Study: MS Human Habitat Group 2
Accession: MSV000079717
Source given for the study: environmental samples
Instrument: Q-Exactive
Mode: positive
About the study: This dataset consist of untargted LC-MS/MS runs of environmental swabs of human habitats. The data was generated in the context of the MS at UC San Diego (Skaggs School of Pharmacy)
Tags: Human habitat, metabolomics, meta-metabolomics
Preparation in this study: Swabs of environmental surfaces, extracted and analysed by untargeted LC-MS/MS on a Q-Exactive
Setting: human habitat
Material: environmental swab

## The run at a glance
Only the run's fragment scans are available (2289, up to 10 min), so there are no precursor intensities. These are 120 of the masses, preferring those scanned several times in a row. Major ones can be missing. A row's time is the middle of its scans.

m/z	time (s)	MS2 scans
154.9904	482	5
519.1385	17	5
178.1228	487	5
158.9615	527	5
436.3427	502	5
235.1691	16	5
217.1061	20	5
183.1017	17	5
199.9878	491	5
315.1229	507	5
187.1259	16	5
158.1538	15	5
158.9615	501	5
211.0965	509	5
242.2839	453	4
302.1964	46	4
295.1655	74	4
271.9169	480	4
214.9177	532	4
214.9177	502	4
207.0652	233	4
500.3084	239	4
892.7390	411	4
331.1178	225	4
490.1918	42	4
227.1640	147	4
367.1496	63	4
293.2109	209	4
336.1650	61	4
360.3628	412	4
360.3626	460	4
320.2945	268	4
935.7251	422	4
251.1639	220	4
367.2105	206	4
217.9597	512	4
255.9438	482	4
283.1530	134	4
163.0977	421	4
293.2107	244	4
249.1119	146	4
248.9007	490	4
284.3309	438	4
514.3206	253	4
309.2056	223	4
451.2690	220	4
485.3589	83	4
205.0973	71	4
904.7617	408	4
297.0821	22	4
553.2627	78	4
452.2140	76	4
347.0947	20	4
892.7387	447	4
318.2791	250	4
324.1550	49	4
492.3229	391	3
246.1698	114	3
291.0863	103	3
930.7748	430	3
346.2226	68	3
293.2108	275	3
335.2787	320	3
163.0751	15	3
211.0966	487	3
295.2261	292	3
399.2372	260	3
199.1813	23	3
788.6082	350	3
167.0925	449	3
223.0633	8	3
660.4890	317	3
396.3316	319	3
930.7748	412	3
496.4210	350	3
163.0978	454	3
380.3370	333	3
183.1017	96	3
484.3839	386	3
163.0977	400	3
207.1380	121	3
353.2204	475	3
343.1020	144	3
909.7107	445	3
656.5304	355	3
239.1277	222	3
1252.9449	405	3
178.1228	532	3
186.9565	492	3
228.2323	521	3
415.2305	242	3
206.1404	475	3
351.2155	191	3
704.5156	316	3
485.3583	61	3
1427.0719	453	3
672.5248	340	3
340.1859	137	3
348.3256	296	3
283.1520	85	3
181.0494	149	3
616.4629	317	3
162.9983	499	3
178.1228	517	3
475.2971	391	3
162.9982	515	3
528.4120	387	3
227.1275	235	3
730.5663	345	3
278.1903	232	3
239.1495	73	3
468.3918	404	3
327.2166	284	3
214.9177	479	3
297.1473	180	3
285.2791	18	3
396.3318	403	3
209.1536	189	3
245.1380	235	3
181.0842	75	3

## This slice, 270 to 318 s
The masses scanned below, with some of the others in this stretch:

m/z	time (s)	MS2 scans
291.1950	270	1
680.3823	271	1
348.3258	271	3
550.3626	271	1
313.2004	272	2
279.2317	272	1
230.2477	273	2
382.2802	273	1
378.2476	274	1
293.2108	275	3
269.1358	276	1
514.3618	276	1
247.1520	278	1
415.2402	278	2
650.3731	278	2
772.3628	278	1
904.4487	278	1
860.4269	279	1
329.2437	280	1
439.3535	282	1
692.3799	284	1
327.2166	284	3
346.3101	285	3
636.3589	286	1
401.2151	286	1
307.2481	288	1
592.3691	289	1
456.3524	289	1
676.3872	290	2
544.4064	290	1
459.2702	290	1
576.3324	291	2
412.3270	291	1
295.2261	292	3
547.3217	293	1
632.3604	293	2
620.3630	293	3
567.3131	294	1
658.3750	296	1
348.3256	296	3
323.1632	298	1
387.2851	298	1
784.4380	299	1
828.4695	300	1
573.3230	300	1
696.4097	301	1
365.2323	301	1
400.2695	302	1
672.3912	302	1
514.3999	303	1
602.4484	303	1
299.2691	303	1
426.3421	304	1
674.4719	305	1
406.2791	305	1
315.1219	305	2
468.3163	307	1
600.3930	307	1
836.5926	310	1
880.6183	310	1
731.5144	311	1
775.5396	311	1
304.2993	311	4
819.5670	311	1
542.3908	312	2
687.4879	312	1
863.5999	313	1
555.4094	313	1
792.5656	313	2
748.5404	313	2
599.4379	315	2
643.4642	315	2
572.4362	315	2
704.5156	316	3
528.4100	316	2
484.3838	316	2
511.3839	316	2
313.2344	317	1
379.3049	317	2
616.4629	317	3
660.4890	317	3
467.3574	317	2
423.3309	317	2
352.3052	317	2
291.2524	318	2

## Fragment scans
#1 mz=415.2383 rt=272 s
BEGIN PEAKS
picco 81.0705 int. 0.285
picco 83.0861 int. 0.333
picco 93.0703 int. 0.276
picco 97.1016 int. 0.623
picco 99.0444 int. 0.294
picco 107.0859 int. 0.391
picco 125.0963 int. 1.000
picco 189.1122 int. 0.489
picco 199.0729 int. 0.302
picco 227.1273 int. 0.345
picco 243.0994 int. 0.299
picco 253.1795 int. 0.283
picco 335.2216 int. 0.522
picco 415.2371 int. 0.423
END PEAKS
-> Small ions: 125.0963 C8H13O+, 107.0859 C8H11+, 99.0444 C5H7O2+, 97.1016 C7H13+, 93.0703 C7H9+, 83.0861 C6H11+, 81.0705 C6H9+.

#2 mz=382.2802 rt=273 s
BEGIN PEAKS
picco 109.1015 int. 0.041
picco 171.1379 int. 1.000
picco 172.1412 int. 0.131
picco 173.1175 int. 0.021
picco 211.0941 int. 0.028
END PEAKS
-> Tentatively CCCCCCCC(=O)OCCOCCOCCOCCOCCO (C18H36O7, [M+NH4]+). Likely class: Fatty Acyls.
Peak formulas, by exact mass:
  109.1015: C8H13+
  171.1379: C10H19O2+
Possible structures for C18H36O7 [M+NH4]+ (probability):
  CCCCCCCC(=O)OCCOCCOCCOCCOCCO (69%)
  something else (31%)

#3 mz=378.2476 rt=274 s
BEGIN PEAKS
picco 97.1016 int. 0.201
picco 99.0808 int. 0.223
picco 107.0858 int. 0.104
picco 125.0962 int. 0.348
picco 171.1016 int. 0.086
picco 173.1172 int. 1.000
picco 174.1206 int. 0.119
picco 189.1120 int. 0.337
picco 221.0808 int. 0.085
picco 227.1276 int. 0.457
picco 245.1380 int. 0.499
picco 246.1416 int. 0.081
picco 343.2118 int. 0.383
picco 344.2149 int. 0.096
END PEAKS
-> Best ion formula, uncertain: C18H36NO7+.
Peak formulas, by exact mass:
  97.1016: C7H13+
  99.0808: C6H11O+
  107.0858: C8H11+
  125.0962: C8H13O+
  171.1016: C9H15O3+
  173.1172: C9H17O3+
  189.1120: C9H17O4+ (C9H19NO3 lost)
  245.1380: C12H21O5+ (C6H15NO2 lost)
  343.2118: C18H31O6+ (H2O + NH3 lost)

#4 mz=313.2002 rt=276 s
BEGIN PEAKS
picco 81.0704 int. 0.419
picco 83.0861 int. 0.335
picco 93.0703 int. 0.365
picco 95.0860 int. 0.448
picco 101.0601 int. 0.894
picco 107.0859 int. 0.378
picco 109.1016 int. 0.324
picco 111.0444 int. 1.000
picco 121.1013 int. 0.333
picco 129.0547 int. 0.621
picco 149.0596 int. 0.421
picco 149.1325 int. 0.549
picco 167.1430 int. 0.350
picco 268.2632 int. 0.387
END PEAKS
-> Ion formula C17H29O5+; adduct and structure open. A better scan would help confirm this.
Peak formulas, by exact mass:
  81.0704: C6H9+
  83.0861: C6H11+
  93.0703: C7H9+
  95.0860: C7H11+
  101.0601: C5H9O2+
  107.0859: C8H11+
  109.1016: C8H13+
  111.0444: C6H7O2+
  121.1013: C9H13+ (C8H16O5 lost)
  129.0547: C6H9O3+ (C11H20O2 lost)
  149.0596: C9H9O2+
  149.1325: C11H17+ (C6H12O5 lost)
  167.1430: C11H19O+ (C6H10O4 lost)

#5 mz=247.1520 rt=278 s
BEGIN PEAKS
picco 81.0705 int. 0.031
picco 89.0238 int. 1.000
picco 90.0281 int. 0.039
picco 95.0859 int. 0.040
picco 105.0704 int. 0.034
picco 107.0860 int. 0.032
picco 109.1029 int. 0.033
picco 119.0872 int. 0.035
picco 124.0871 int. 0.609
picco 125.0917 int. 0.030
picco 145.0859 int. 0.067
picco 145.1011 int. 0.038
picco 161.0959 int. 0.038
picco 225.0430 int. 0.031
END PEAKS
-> Small ions: 124.0871 C6H10N3+.

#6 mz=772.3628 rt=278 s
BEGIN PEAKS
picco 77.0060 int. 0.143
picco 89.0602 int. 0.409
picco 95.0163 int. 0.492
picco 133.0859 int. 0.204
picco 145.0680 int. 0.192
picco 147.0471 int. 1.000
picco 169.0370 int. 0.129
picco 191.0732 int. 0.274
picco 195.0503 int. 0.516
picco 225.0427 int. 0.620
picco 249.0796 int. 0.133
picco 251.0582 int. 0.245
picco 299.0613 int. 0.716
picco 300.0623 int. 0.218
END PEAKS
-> Small ions: 89.0602 C4H9O2+. Commonly read as 89.0602 (polyethylene glycol unit), though other structures fit.

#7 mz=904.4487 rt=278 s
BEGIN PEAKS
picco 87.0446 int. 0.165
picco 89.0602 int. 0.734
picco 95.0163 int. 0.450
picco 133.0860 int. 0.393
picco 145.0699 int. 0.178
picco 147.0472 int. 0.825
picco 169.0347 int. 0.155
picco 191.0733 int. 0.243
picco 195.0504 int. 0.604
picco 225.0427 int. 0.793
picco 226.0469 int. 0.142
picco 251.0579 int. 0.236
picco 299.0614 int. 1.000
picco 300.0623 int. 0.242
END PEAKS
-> Small ions: 89.0602 C4H9O2+, 87.0446 C4H7O2+. Commonly read as 89.0602 (polyethylene glycol unit), though other structures fit.

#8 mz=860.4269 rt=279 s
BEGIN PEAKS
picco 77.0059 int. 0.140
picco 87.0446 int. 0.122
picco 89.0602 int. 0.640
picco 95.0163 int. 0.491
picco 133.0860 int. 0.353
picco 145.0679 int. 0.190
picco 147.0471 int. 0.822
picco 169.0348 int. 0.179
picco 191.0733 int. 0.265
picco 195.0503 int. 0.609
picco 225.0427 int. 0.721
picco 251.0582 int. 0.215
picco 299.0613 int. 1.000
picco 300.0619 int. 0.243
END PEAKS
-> Small ions: 89.0602 C4H9O2+, 87.0446 C4H7O2+. Commonly read as 89.0602 (polyethylene glycol unit), though other structures fit.

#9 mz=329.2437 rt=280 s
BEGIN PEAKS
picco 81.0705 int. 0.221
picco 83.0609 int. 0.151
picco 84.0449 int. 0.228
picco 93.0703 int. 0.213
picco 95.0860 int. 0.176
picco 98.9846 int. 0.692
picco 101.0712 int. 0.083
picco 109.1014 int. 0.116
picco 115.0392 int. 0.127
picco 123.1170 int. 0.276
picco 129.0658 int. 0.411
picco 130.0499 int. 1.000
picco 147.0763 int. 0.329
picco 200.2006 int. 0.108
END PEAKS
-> Neutral losses: C5H7NO3 to 200.2006. Small ions: 147.0763 C5H11N2O3+, 130.0499 C5H8NO3+, 129.0658 C5H9N2O2+, 123.1170 C9H15+, 115.0392 C5H7O3+, 109.1014 C8H13+, 101.0712 C4H9N2O+, 95.0860 C7H11+, 93.0703 C7H9+, 84.0449 C4H6NO+, 83.0609 C4H7N2+, 81.0705 C6H9+. Commonly read as 84.0449 (glutamate or glutamine fragment), though other structures fit.

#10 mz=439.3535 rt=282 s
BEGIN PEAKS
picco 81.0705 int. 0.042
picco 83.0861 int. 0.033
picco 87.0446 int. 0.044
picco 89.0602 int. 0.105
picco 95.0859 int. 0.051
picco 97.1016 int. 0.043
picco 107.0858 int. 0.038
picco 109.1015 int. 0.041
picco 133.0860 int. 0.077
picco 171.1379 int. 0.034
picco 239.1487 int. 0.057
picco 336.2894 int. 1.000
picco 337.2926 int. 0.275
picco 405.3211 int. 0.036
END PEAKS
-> Candidate ion formulas, none certain: C25H47N2O4+ 0.34. Small ions: 95.0859 C7H11+, 89.0602 C4H9O2+.

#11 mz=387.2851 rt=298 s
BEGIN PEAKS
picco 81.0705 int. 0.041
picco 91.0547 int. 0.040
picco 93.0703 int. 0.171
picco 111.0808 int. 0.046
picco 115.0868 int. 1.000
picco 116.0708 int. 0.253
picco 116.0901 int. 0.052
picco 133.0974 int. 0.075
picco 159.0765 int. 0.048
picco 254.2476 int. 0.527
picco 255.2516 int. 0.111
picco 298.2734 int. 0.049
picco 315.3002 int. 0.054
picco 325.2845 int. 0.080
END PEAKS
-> Likely formula C20H38N2O5 ([M+H]+, ion C20H39N2O5+).
Peak formulas, by exact mass:
  81.0705: C6H9+
  93.0703: C7H9+
  111.0808: C7H11O+
  115.0868: C5H11N2O+
  116.0708: C5H10NO2+
  159.0765: C6H11N2O3+
  254.2476: C16H32NO+ (C4H7NO4 lost)
  298.2734: C18H36NO2+ (C2H3NO3 lost)
  315.3002: C18H39N2O2+ (C2O3 lost)
  325.2845: C19H37N2O2+ (CH2O3 lost)
Possible structures for C20H38N2O5 [M+H]+ (probability):
  NCCCC(NC(=O)CCCCCCCCCCCCCC(=O)O)C(=O)O (in silico) (10%)
  2-(16-aminohexadecanoylamino)butanedioic acid, NCCCCCCCCCCCCCCCC(=O)NC(CC(=O)O)C(=O)O (6%)
  something else (84%)

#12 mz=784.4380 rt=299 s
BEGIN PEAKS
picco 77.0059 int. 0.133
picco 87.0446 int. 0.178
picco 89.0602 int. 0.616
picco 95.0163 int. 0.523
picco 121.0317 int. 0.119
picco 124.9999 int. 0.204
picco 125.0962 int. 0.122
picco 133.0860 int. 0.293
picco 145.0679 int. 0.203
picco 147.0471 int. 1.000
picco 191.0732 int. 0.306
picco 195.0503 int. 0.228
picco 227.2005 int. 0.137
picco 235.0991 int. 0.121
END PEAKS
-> Small ions: 125.0962 C8H13O+, 89.0602 C4H9O2+, 87.0446 C4H7O2+. Commonly read as 89.0602 (polyethylene glycol unit), though other structures fit.

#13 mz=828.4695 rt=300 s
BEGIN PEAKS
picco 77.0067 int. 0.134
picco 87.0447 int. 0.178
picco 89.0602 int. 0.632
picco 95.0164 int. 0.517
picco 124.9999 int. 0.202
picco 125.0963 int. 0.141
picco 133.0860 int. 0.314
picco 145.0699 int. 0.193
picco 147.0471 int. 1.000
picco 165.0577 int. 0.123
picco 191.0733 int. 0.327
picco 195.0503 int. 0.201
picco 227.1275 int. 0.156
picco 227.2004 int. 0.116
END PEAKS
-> Small ions: 125.0963 C8H13O+, 89.0602 C4H9O2+, 87.0447 C4H7O2+. Commonly read as 89.0602 (polyethylene glycol unit), though other structures fit.

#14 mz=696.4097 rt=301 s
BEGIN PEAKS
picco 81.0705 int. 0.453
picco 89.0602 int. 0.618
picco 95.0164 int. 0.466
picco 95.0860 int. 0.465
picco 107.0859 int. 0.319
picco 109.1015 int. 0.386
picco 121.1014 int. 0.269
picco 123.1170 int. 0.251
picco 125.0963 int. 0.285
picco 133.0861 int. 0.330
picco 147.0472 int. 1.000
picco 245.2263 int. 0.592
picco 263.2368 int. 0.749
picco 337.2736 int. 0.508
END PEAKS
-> Small ions: 125.0963 C8H13O+, 123.1170 C9H15+, 121.1014 C9H13+, 109.1015 C8H13+, 107.0859 C8H11+, 95.0860 C7H11+, 89.0602 C4H9O2+, 81.0705 C6H9+. Commonly read as 89.0602 (polyethylene glycol unit), though other structures fit.

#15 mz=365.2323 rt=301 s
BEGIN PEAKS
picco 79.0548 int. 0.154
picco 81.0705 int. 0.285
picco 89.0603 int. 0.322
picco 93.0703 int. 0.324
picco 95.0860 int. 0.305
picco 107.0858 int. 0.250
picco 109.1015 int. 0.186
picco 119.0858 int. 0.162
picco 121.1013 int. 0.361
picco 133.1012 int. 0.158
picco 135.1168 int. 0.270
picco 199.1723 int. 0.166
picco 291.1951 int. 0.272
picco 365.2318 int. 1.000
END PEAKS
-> Ion formula C21H33O5+; adduct and structure open.
Peak formulas, by exact mass:
  79.0548: C6H7+
  81.0705: C6H9+
  93.0703: C7H9+
  95.0860: C7H11+
  107.0858: C8H11+
  109.1015: C8H13+
  119.0858: C9H11+
  121.1013: C9H13+
  135.1168: C10H15+
  291.1951: C18H27O3+ (C3H6O2 lost)
  365.2318: precursor

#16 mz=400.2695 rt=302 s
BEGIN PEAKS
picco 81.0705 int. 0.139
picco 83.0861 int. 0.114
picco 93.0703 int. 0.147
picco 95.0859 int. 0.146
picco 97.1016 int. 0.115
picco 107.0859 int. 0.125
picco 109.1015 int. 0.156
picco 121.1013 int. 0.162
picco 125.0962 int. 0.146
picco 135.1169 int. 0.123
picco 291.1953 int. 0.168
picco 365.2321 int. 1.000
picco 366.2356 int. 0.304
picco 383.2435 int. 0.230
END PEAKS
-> Likely formula C21H34O6 ([M+NH4]+, ion C21H38NO6+).
Peak formulas, by exact mass:
  81.0705: C6H9+
  83.0861: C6H11+
  93.0703: C7H9+
  95.0859: C7H11+
  97.1016: C7H13+
  107.0859: C8H11+
  109.1015: C8H13+
  121.1013: C9H13+
  125.0962: C8H13O+
  135.1169: C10H15+
  291.1953: C18H27O3+
  365.2321: C21H33O5+ (H2O + NH3 lost)
  383.2435: C21H35O6+ (NH3 lost)

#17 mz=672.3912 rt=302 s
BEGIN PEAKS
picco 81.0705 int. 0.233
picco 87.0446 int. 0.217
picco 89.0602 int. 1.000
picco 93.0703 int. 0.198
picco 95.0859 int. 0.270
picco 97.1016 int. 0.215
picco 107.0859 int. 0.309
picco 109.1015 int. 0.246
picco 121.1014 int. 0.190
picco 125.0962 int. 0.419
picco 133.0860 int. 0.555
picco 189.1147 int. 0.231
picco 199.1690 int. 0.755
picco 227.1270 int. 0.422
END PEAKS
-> Small ions: 125.0962 C8H13O+, 121.1014 C9H13+, 109.1015 C8H13+, 107.0859 C8H11+, 97.1016 C7H13+, 95.0859 C7H11+, 93.0703 C7H9+, 89.0602 C4H9O2+, 87.0446 C4H7O2+, 81.0705 C6H9+. Commonly read as 89.0602 (polyethylene glycol unit), though other structures fit.

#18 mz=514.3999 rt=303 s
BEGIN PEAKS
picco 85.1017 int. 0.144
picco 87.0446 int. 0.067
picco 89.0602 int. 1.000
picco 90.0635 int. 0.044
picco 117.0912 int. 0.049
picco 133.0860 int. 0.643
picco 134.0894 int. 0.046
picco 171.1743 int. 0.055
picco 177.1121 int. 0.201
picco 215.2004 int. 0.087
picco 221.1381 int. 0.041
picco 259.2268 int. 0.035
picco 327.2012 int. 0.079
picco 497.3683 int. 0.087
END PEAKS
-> Level 4: C29H53N3O3 | [M+Na]+.
Peak formulas, by exact mass:
  85.1017: C6H13+
  87.0446: C4H7O2+
  117.0912: C6H13O2+
  171.1743: C11H23O+
  215.2004: C13H27O2+

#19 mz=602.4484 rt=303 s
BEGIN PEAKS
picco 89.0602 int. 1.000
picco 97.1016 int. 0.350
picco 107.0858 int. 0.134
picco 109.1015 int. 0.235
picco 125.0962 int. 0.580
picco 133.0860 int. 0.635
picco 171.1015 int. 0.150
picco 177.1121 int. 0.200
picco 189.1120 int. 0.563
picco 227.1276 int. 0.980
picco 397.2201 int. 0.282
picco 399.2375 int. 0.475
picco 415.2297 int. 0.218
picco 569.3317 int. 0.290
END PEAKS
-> Best ion formula, uncertain: C29H64NO11+.
Peak formulas, by exact mass:
  89.0602: C4H9O2+
  97.1016: C7H13+
  107.0858: C8H11+
  109.1015: C8H13+
  125.0962: C8H13O+
  171.1015: C9H15O3+
  177.1121: C8H17O4+
  189.1120: C9H17O4+
  227.1276: C12H19O4+
Possible structures for C29H60O11 [M+NH4]+ (probability):
  CCCCCCCCCOCCOCCOCCOCCOCCOCCOCCOCCOCCOCCO (38%)
  something else (62%)

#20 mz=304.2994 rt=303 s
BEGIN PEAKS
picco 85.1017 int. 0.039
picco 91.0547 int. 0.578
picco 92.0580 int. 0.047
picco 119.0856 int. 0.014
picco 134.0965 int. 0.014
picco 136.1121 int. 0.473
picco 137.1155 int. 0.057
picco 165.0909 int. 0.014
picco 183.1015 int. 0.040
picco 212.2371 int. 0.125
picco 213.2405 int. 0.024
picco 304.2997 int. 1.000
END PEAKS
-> Ion formula C21H38N+; adduct and structure open. Likely class: Benzene and substituted derivatives.
Peak formulas, by exact mass:
  85.1017: C6H13+
  91.0547: C7H7+
  136.1121: C9H14N+ (C12H24 lost)
  212.2371: C14H30N+ (C7H8 lost)
  304.2997: precursor

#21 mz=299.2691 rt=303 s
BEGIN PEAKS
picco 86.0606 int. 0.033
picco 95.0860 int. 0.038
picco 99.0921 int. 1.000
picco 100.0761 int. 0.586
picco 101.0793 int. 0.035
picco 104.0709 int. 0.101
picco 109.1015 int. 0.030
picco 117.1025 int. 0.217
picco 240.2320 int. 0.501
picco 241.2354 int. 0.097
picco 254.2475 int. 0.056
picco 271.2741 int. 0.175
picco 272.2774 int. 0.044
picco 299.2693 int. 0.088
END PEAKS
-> Likely formula C17H34N2O2 ([M+H]+, ion C17H35N2O2+).
Peak formulas, by exact mass:
  99.0921: C5H11N2+
  100.0761: C5H10NO+ (C12H25NO lost)
  104.0709: C4H10NO2+ (C13H25N lost)
  117.1025: C5H13N2O+ (C12H22O lost)
  240.2320: C15H30NO+ (C2H5NO lost)
  254.2475: C16H32NO+ (CH3NO lost)
  271.2741: C16H35N2O+ (CO lost)
  299.2693: precursor
Possible structures for C17H34N2O2 [M+H]+ (probability):
  CCCCCCCCCCCC(=O)NCCCN(C)C=O (in silico) (8%)
  CCCCCCCCCCCC(=O)NCCCCNC=O (in silico) (3%)
  something else (89%)

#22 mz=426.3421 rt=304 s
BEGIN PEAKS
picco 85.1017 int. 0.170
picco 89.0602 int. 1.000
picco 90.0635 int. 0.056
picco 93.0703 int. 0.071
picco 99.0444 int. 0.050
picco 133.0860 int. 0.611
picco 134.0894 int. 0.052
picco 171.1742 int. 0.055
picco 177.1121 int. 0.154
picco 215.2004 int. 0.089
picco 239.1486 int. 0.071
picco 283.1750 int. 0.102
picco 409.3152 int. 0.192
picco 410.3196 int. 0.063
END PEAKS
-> Likely formula C21H44O7 ([M+NH4]+, ion C21H48NO7+). Likely class: Organooxygen compounds.
Peak formulas, by exact mass:
  85.1017: C6H13+
  89.0602: C4H9O2+
  93.0703: C7H9+
  99.0444: C5H7O2+
  171.1742: C11H23O+
  177.1121: C8H17O4+
  215.2004: C13H27O2+
  239.1486: C10H23O6+ (C11H25NO lost)
  283.1750: C12H27O7+ (C9H21N lost)
  409.3152: C21H45O7+ (NH3 lost)
Possible structures for C21H44O7 [M+NH4]+ (probability):
  CCCCCCCCCOCCOCCOCCOCCOCCOCCO (49%)
  something else (51%)

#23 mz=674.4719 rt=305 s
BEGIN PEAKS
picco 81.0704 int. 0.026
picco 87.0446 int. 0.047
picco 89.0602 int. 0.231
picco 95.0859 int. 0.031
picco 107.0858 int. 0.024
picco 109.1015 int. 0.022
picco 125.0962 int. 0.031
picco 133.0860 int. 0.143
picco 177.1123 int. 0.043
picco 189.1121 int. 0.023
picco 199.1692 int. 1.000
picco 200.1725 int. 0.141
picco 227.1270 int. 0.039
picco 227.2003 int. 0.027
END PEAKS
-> Likely CCCCCCCCCC(=O)OCCOCCOCCOCCOCCOCCOCCOCCOCCOCCOCCO (C32H64O13, [M+NH4]+). Likely class: Fatty Acyls.
Peak formulas, by exact mass:
  87.0446: C4H7O2+
  89.0602: C4H9O2+ (*CCOCCO)
  177.1123: C8H17O4+ (*CCOCCOCCOCCO)
  199.1692: C12H23O2+ (*CCOC(=O)CCCCCCCCC)
Possible structures for C32H64O13 [M+NH4]+ (probability):
  CCCCCCCCCC(=O)OCCOCCOCCOCCOCCOCCOCCOCCOCCOCCOCCO (73%)
  something else (27%)

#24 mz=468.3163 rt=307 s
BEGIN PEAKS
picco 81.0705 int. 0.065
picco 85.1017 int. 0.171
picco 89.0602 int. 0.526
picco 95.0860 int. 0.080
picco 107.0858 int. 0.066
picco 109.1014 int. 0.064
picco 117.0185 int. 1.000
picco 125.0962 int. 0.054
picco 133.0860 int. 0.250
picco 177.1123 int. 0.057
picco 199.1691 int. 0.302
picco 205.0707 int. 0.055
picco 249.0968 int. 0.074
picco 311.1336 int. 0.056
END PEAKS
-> Likely formula C22H42O9 ([M+NH4]+, ion C22H46NO9+).
Peak formulas, by exact mass:
  81.0705: C6H9+
  85.1017: C6H13+
  89.0602: C4H9O2+
  95.0860: C7H11+
  107.0858: C8H11+
  109.1014: C8H13+
  117.0185: C4H5O4+
  125.0962: C8H13O+
  177.1123: C8H17O4+
  199.1691: C12H23O2+
  205.0707: C8H13O6+
  249.0968: C10H17O7+
  311.1336: C12H23O9+ (C10H23N lost)
Possible structures for C22H42O9 [M+NH4]+ (probability):
  CCCCCCCCCCOCCOCCOCCOCCOCCOC(=O)C(=O)O (in silico) (13%)
  something else (87%)

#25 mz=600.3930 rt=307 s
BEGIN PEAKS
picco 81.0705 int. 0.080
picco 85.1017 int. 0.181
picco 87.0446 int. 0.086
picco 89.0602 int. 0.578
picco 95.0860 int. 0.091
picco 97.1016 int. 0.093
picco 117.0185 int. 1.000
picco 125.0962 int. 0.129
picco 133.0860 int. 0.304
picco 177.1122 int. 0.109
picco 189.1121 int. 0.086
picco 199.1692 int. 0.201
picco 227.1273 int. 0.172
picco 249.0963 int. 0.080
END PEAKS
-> Candidate ion formulas, none certain: C32H58NO7S+ 0.10. Small ions: 125.0962 C8H13O+, 117.0185 C4H5O4+, 97.1016 C7H13+, 95.0860 C7H11+, 89.0602 C4H9O2+, 87.0446 C4H7O2+, 85.1017 C6H13+, 81.0705 C6H9+. Commonly read as 89.0602 (polyethylene glycol unit), though other structures fit.

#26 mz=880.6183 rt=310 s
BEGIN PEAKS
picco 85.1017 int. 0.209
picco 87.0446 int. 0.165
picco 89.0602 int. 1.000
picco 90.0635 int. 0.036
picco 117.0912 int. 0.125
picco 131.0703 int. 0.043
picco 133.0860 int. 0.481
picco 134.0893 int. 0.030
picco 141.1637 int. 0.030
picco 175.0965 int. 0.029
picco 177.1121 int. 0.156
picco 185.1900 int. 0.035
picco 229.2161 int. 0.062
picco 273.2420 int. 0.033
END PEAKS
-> Likely formula C42H86O17 ([M+NH4]+, ion C42H90NO17+). Likely class: Organooxygen compounds.
Peak formulas, by exact mass:
  85.1017: C6H13+
  87.0446: C4H7O2+
  89.0602: C4H9O2+
  117.0912: C6H13O2+
  131.0703: C6H11O3+
  177.1121: C8H17O4+
  229.2161: C14H29O2+

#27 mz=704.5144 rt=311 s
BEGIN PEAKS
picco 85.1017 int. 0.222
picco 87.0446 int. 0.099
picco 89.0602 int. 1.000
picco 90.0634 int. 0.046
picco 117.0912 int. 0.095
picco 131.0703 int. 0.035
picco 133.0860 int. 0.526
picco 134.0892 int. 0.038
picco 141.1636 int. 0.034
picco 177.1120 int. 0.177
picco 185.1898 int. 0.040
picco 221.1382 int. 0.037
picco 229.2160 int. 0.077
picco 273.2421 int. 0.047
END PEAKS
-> Tentatively CCCCCCCCCCOCCOCCOCCOCCOCCOCCOCCOCCOCCOCCOCCOCCO or a related isomer (C34H70O13, [M+NH4]+). Likely class: Organooxygen compounds.
Peak formulas, by exact mass:
  85.1017: C6H13+
  87.0446: C4H7O2+
  89.0602: C4H9O2+
  117.0912: C6H13O2+
  177.1120: C8H17O4+
  185.1898: C12H25O+
  229.2160: C14H29O2+
  273.2421: C16H33O3+

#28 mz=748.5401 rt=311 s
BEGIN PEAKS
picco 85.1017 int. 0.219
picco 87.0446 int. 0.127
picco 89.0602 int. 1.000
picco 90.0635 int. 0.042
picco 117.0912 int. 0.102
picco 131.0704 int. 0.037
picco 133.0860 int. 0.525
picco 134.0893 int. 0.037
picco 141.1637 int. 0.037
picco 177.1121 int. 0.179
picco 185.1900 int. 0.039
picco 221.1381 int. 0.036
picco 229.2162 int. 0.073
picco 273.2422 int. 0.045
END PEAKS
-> Tentatively CCCCCCCCCCOCCOCCOCCOCCOCCOCCOCCOCCOCCOCCOCCOCCOCCO or a related isomer (C36H74O14, [M+NH4]+). Likely class: Organooxygen compounds.
Peak formulas, by exact mass:
  85.1017: C6H13+
  87.0446: C4H7O2+
  89.0602: C4H9O2+
  117.0912: C6H13O2+
  177.1121: C8H17O4+
  229.2162: C14H29O2+
  273.2422: C16H33O3+

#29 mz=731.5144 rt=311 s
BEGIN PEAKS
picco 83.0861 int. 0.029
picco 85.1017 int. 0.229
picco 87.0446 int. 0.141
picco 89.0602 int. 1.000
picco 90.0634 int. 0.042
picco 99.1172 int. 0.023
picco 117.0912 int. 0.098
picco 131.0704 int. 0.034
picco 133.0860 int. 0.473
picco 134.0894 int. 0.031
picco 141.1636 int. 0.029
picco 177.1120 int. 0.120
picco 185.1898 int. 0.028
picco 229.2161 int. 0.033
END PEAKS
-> Elutes with scan 28, and the two masses fit one molecule, C36H74O14, as [M+NH4]+ there and [M+H]+ here. So this ion is probably C36H75O14+.
Peak formulas, by exact mass:
  85.1017: C6H13+
  87.0446: C4H7O2+
  89.0602: C4H9O2+
  117.0912: C6H13O2+
  177.1120: C8H17O4+

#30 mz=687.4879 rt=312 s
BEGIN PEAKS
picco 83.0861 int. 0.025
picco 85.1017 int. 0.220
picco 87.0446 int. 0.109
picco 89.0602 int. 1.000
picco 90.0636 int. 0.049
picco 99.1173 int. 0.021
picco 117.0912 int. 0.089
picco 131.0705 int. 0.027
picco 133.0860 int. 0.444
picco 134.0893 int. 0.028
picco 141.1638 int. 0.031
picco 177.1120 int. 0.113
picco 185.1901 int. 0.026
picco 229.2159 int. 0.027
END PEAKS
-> Elutes with scan 27, and together they fit one molecule, C34H70O13, as [M+NH4]+ there and [M+H]+ here. That would make the ion C34H71O13+.
Peak formulas, by exact mass:
  85.1017: C6H13+
  87.0446: C4H7O2+
  89.0602: C4H9O2+
  117.0912: C6H13O2+
  177.1120: C8H17O4+

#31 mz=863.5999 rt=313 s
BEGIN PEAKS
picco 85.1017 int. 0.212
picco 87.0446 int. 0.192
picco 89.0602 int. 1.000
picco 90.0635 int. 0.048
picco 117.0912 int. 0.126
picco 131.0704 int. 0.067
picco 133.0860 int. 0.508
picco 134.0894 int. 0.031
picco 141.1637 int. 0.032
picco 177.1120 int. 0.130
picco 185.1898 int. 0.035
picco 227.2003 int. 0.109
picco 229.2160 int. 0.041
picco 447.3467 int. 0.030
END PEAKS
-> Small ions: 131.0704 C6H11O3+, 117.0912 C6H13O2+, 89.0602 C4H9O2+, 87.0446 C4H7O2+, 85.1017 C6H13+. Commonly read as 89.0602 (polyethylene glycol unit), though other structures fit.

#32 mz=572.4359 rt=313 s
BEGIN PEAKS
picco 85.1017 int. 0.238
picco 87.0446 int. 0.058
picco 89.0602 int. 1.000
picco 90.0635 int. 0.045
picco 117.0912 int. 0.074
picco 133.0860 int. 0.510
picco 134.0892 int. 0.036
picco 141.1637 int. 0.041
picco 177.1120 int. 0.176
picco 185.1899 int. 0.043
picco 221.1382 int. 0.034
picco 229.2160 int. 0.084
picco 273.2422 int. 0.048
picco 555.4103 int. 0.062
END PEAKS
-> Tentatively CCCCCCCCCCOCCOCCOCCOCCOCCOCCOCCOCCOCCO or a related isomer (C28H58O10, [M+NH4]+). Likely class: Organooxygen compounds.
Peak formulas, by exact mass:
  85.1017: C6H13+
  87.0446: C4H7O2+
  89.0602: C4H9O2+
  117.0912: C6H13O2+
  141.1637: C10H21+
  177.1120: C8H17O4+
  185.1899: C12H25O+
  229.2160: C14H29O2+
  273.2422: C16H33O3+
  555.4103: C28H59O10+ (NH3 lost)
Possible structures for C28H58O10 [M+NH4]+ (probability):
  CCCCCCCCCCOCCOCCOCCOCCOCCOCCOCCOCCOCCO (46%)
  CC(C)CCCCCCCOCCOCCOCCOCCOCCOCCOCCOCCOCCO (4%)
  something else (50%)

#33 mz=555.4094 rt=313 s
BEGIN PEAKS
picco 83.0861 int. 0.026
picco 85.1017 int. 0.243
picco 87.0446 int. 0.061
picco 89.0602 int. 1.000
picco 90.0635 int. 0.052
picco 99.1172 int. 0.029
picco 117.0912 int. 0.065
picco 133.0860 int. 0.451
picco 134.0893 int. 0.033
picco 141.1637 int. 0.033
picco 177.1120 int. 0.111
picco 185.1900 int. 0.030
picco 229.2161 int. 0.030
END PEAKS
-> Elutes with scan 32, and the two masses fit one molecule, C28H58O10, as [M+NH4]+ there and [M+H]+ here. So this ion is probably C28H59O10+.
Peak formulas, by exact mass:
  85.1017: C6H13+
  87.0446: C4H7O2+
  89.0602: C4H9O2+
  117.0912: C6H13O2+
  177.1120: C8H17O4+

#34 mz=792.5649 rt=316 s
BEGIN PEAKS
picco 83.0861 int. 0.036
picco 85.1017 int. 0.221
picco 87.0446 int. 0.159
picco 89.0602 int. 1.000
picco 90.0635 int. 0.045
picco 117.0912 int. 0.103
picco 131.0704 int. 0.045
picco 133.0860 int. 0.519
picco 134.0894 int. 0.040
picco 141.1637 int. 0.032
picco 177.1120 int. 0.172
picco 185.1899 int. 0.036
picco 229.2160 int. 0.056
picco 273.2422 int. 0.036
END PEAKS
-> Tentatively CCCCCCCCCCOCCOCCOCCOCCOCCOCCOCCOCCOCCOCCOCCOCCOCCOCCO or a related isomer (C38H78O15, [M+NH4]+).
Peak formulas, by exact mass:
  85.1017: C6H13+
  87.0446: C4H7O2+
  89.0602: C4H9O2+
  117.0912: C6H13O2+
  131.0704: C6H11O3+
  177.1120: C8H17O4+
  229.2160: C14H29O2+

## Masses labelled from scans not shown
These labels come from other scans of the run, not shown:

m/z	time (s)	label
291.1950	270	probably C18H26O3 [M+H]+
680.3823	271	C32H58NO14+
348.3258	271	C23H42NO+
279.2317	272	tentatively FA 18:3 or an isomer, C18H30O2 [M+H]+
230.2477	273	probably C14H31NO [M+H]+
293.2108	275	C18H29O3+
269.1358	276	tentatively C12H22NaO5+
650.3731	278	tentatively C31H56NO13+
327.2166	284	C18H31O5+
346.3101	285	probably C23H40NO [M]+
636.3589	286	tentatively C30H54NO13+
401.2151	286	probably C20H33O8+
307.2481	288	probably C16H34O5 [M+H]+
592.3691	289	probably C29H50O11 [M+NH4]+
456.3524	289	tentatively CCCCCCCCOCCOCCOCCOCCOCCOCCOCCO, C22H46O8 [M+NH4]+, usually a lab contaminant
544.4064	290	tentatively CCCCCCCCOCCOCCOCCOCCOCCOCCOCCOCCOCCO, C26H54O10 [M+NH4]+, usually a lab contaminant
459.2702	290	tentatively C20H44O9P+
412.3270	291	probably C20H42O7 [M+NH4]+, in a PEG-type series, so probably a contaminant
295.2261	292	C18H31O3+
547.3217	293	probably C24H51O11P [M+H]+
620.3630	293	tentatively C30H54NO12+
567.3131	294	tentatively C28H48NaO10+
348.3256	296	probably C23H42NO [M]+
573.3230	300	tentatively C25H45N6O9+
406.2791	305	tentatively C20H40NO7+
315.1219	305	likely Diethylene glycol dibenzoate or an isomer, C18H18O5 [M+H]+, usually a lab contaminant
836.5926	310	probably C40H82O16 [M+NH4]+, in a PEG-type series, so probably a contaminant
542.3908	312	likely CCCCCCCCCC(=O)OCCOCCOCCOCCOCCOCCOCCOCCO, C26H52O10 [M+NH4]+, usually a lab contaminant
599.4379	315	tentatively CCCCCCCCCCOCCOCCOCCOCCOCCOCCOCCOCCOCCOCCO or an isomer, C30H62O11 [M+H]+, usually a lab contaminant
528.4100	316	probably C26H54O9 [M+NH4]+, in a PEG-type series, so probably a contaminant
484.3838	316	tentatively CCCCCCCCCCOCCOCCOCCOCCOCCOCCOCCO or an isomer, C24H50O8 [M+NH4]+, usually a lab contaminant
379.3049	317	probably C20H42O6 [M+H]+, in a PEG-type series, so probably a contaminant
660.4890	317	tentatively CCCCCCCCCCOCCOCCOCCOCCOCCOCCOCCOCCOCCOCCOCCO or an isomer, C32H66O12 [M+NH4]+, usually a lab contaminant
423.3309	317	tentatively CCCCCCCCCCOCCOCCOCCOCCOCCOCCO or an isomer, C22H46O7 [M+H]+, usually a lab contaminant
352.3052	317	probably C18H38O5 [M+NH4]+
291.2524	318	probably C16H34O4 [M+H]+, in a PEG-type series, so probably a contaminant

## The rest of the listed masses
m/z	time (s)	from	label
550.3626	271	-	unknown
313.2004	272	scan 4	probably C17H29O5+
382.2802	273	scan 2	tentatively CCCCCCCC(=O)OCCOCCOCCOCCOCCO, C18H36O7 [M+NH4]+, usually a lab contaminant
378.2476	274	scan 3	tentatively C18H36NO7+
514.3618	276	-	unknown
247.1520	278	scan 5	unknown
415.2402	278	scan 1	unknown
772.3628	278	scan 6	unknown
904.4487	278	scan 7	unknown
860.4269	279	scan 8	unknown
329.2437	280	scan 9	unknown
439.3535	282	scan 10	unknown
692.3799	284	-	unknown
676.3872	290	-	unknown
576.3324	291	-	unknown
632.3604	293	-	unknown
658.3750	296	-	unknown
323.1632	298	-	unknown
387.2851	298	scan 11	probably C20H38N2O5 [M+H]+
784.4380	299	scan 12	unknown
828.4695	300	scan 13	unknown
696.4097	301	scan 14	unknown
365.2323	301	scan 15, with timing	probably [M+H-H2O]+ of the molecule that gives 400.2695 (C21H34O6)
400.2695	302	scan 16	probably C21H34O6 [M+NH4]+
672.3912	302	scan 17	unknown
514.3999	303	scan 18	probably C29H53N3O3 [M+Na]+
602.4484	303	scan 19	tentatively C29H64NO11+
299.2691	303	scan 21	probably C17H34N2O2 [M+H]+
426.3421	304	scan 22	probably C21H44O7 [M+NH4]+
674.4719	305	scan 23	likely CCCCCCCCCC(=O)OCCOCCOCCOCCOCCOCCOCCOCCOCCOCCOCCO, C32H64O13 [M+NH4]+, usually a lab contaminant
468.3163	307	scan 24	probably C22H42O9 [M+NH4]+
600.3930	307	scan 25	unknown
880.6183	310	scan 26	probably C42H86O17 [M+NH4]+, in a PEG-type series, so probably a contaminant
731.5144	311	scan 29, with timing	probably [M+H]+ of the molecule that gives 748.5404 (C36H74O14), usually a lab contaminant
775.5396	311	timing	probably [M+H]+ of the molecule that gives 792.5656 (C38H78O15), usually a lab contaminant
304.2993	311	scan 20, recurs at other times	C21H38N+ (perhaps background, or a peak's tail)
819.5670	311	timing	probably [M+H]+ of the molecule that gives 836.5926 (C40H82O16), in a PEG-type series, so probably a contaminant
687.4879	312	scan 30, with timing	probably [M+H]+ of the molecule that gives 704.5156 (C34H70O13), usually a lab contaminant
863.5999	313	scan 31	unknown
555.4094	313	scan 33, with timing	probably [M+H]+ of the molecule that gives 572.4362 (tentatively CCCCCCCCCCOCCOCCOCCOCCOCCOCCOCCOCCOCCO or an isomer), usually a lab contaminant
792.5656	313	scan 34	tentatively CCCCCCCCCCOCCOCCOCCOCCOCCOCCOCCOCCOCCOCCOCCOCCOCCOCCO or an isomer, C38H78O15 [M+NH4]+, usually a lab contaminant
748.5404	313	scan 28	tentatively CCCCCCCCCCOCCOCCOCCOCCOCCOCCOCCOCCOCCOCCOCCOCCOCCO or an isomer, C36H74O14 [M+NH4]+, usually a lab contaminant
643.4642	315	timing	probably [M+H]+ of the molecule that gives 660.4890 (tentatively CCCCCCCCCCOCCOCCOCCOCCOCCOCCOCCOCCOCCOCCOCCO or an isomer), usually a lab contaminant
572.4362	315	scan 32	tentatively CCCCCCCCCCOCCOCCOCCOCCOCCOCCOCCOCCOCCO or an isomer, C28H58O10 [M+NH4]+, usually a lab contaminant
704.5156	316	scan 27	tentatively CCCCCCCCCCOCCOCCOCCOCCOCCOCCOCCOCCOCCOCCOCCOCCO or an isomer, C34H70O13 [M+NH4]+, usually a lab contaminant
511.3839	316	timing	probably [M+H]+ of the molecule that gives 528.4100 (C26H54O9), in a PEG-type series, so probably a contaminant
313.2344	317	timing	probably [M+Na]+ of the molecule that gives 291.2524 (C16H34O4), in a PEG-type series, so probably a contaminant
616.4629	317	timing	probably [M+NH4]+ of the molecule that gives 599.4379 (tentatively CCCCCCCCCCOCCOCCOCCOCCOCCOCCOCCOCCOCCOCCO or an isomer), usually a lab contaminant
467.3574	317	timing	probably [M+H]+ of the molecule that gives 484.3838 (tentatively CCCCCCCCCCOCCOCCOCCOCCOCCOCCOCCO or an isomer), usually a lab contaminant

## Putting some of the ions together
- At 302 s, 2 masses probably come from one molecule, C21H34O6: 400.2695 [M+NH4]+ and 365.2323 [M+H-H2O]+.
- At 310 s, 2 masses probably come from one molecule, C40H82O16, in a PEG-type series, so probably a contaminant: 836.5926 [M+NH4]+ and 819.5670 [M+H]+.
- At 313 s, 2 masses probably come from one molecule, tentatively CCCCCCCCCCOCCOCCOCCOCCOCCOCCOCCOCCOCCOCCOCCOCCOCCOCCO or an isomer (C38H78O15), usually a lab contaminant: 792.5656 [M+NH4]+ and 775.5396 [M+H]+.
- At 313 s, 2 masses probably come from one molecule, tentatively CCCCCCCCCCOCCOCCOCCOCCOCCOCCOCCOCCOCCOCCOCCOCCOCCO or an isomer (C36H74O14), usually a lab contaminant: 748.5404 [M+NH4]+ and 731.5144 [M+H]+.
- At 315 s, 2 masses probably come from one molecule, tentatively CCCCCCCCCCOCCOCCOCCOCCOCCOCCOCCOCCOCCOCCO or an isomer (C30H62O11), usually a lab contaminant: 599.4379 [M+H]+ and 616.4629 [M+NH4]+.
- At 315 s, 2 masses probably come from one molecule, tentatively CCCCCCCCCCOCCOCCOCCOCCOCCOCCOCCOCCOCCO or an isomer (C28H58O10), usually a lab contaminant: 572.4362 [M+NH4]+ and 555.4094 [M+H]+.
- At 316 s, 2 masses probably come from one molecule, tentatively CCCCCCCCCCOCCOCCOCCOCCOCCOCCOCCOCCOCCOCCOCCOCCO or an isomer (C34H70O13), usually a lab contaminant: 704.5156 [M+NH4]+ and 687.4879 [M+H]+.
- At 316 s, 2 masses probably come from one molecule, C26H54O9, in a PEG-type series, so probably a contaminant: 528.4100 [M+NH4]+ and 511.3839 [M+H]+.
- At 316 s, 2 masses probably come from one molecule, tentatively CCCCCCCCCCOCCOCCOCCOCCOCCOCCOCCO or an isomer (C24H50O8), usually a lab contaminant: 484.3838 [M+NH4]+ and 467.3574 [M+H]+.
- At 317 s, 2 masses probably come from one molecule, tentatively CCCCCCCCCCOCCOCCOCCOCCOCCOCCOCCOCCOCCOCCOCCO or an isomer (C32H66O12), usually a lab contaminant: 660.4890 [M+NH4]+ and 643.4642 [M+H]+.
- At 318 s, 2 masses probably come from one molecule, C16H34O4, in a PEG-type series, so probably a contaminant: 291.2524 [M+H]+ and 313.2344 [M+Na]+.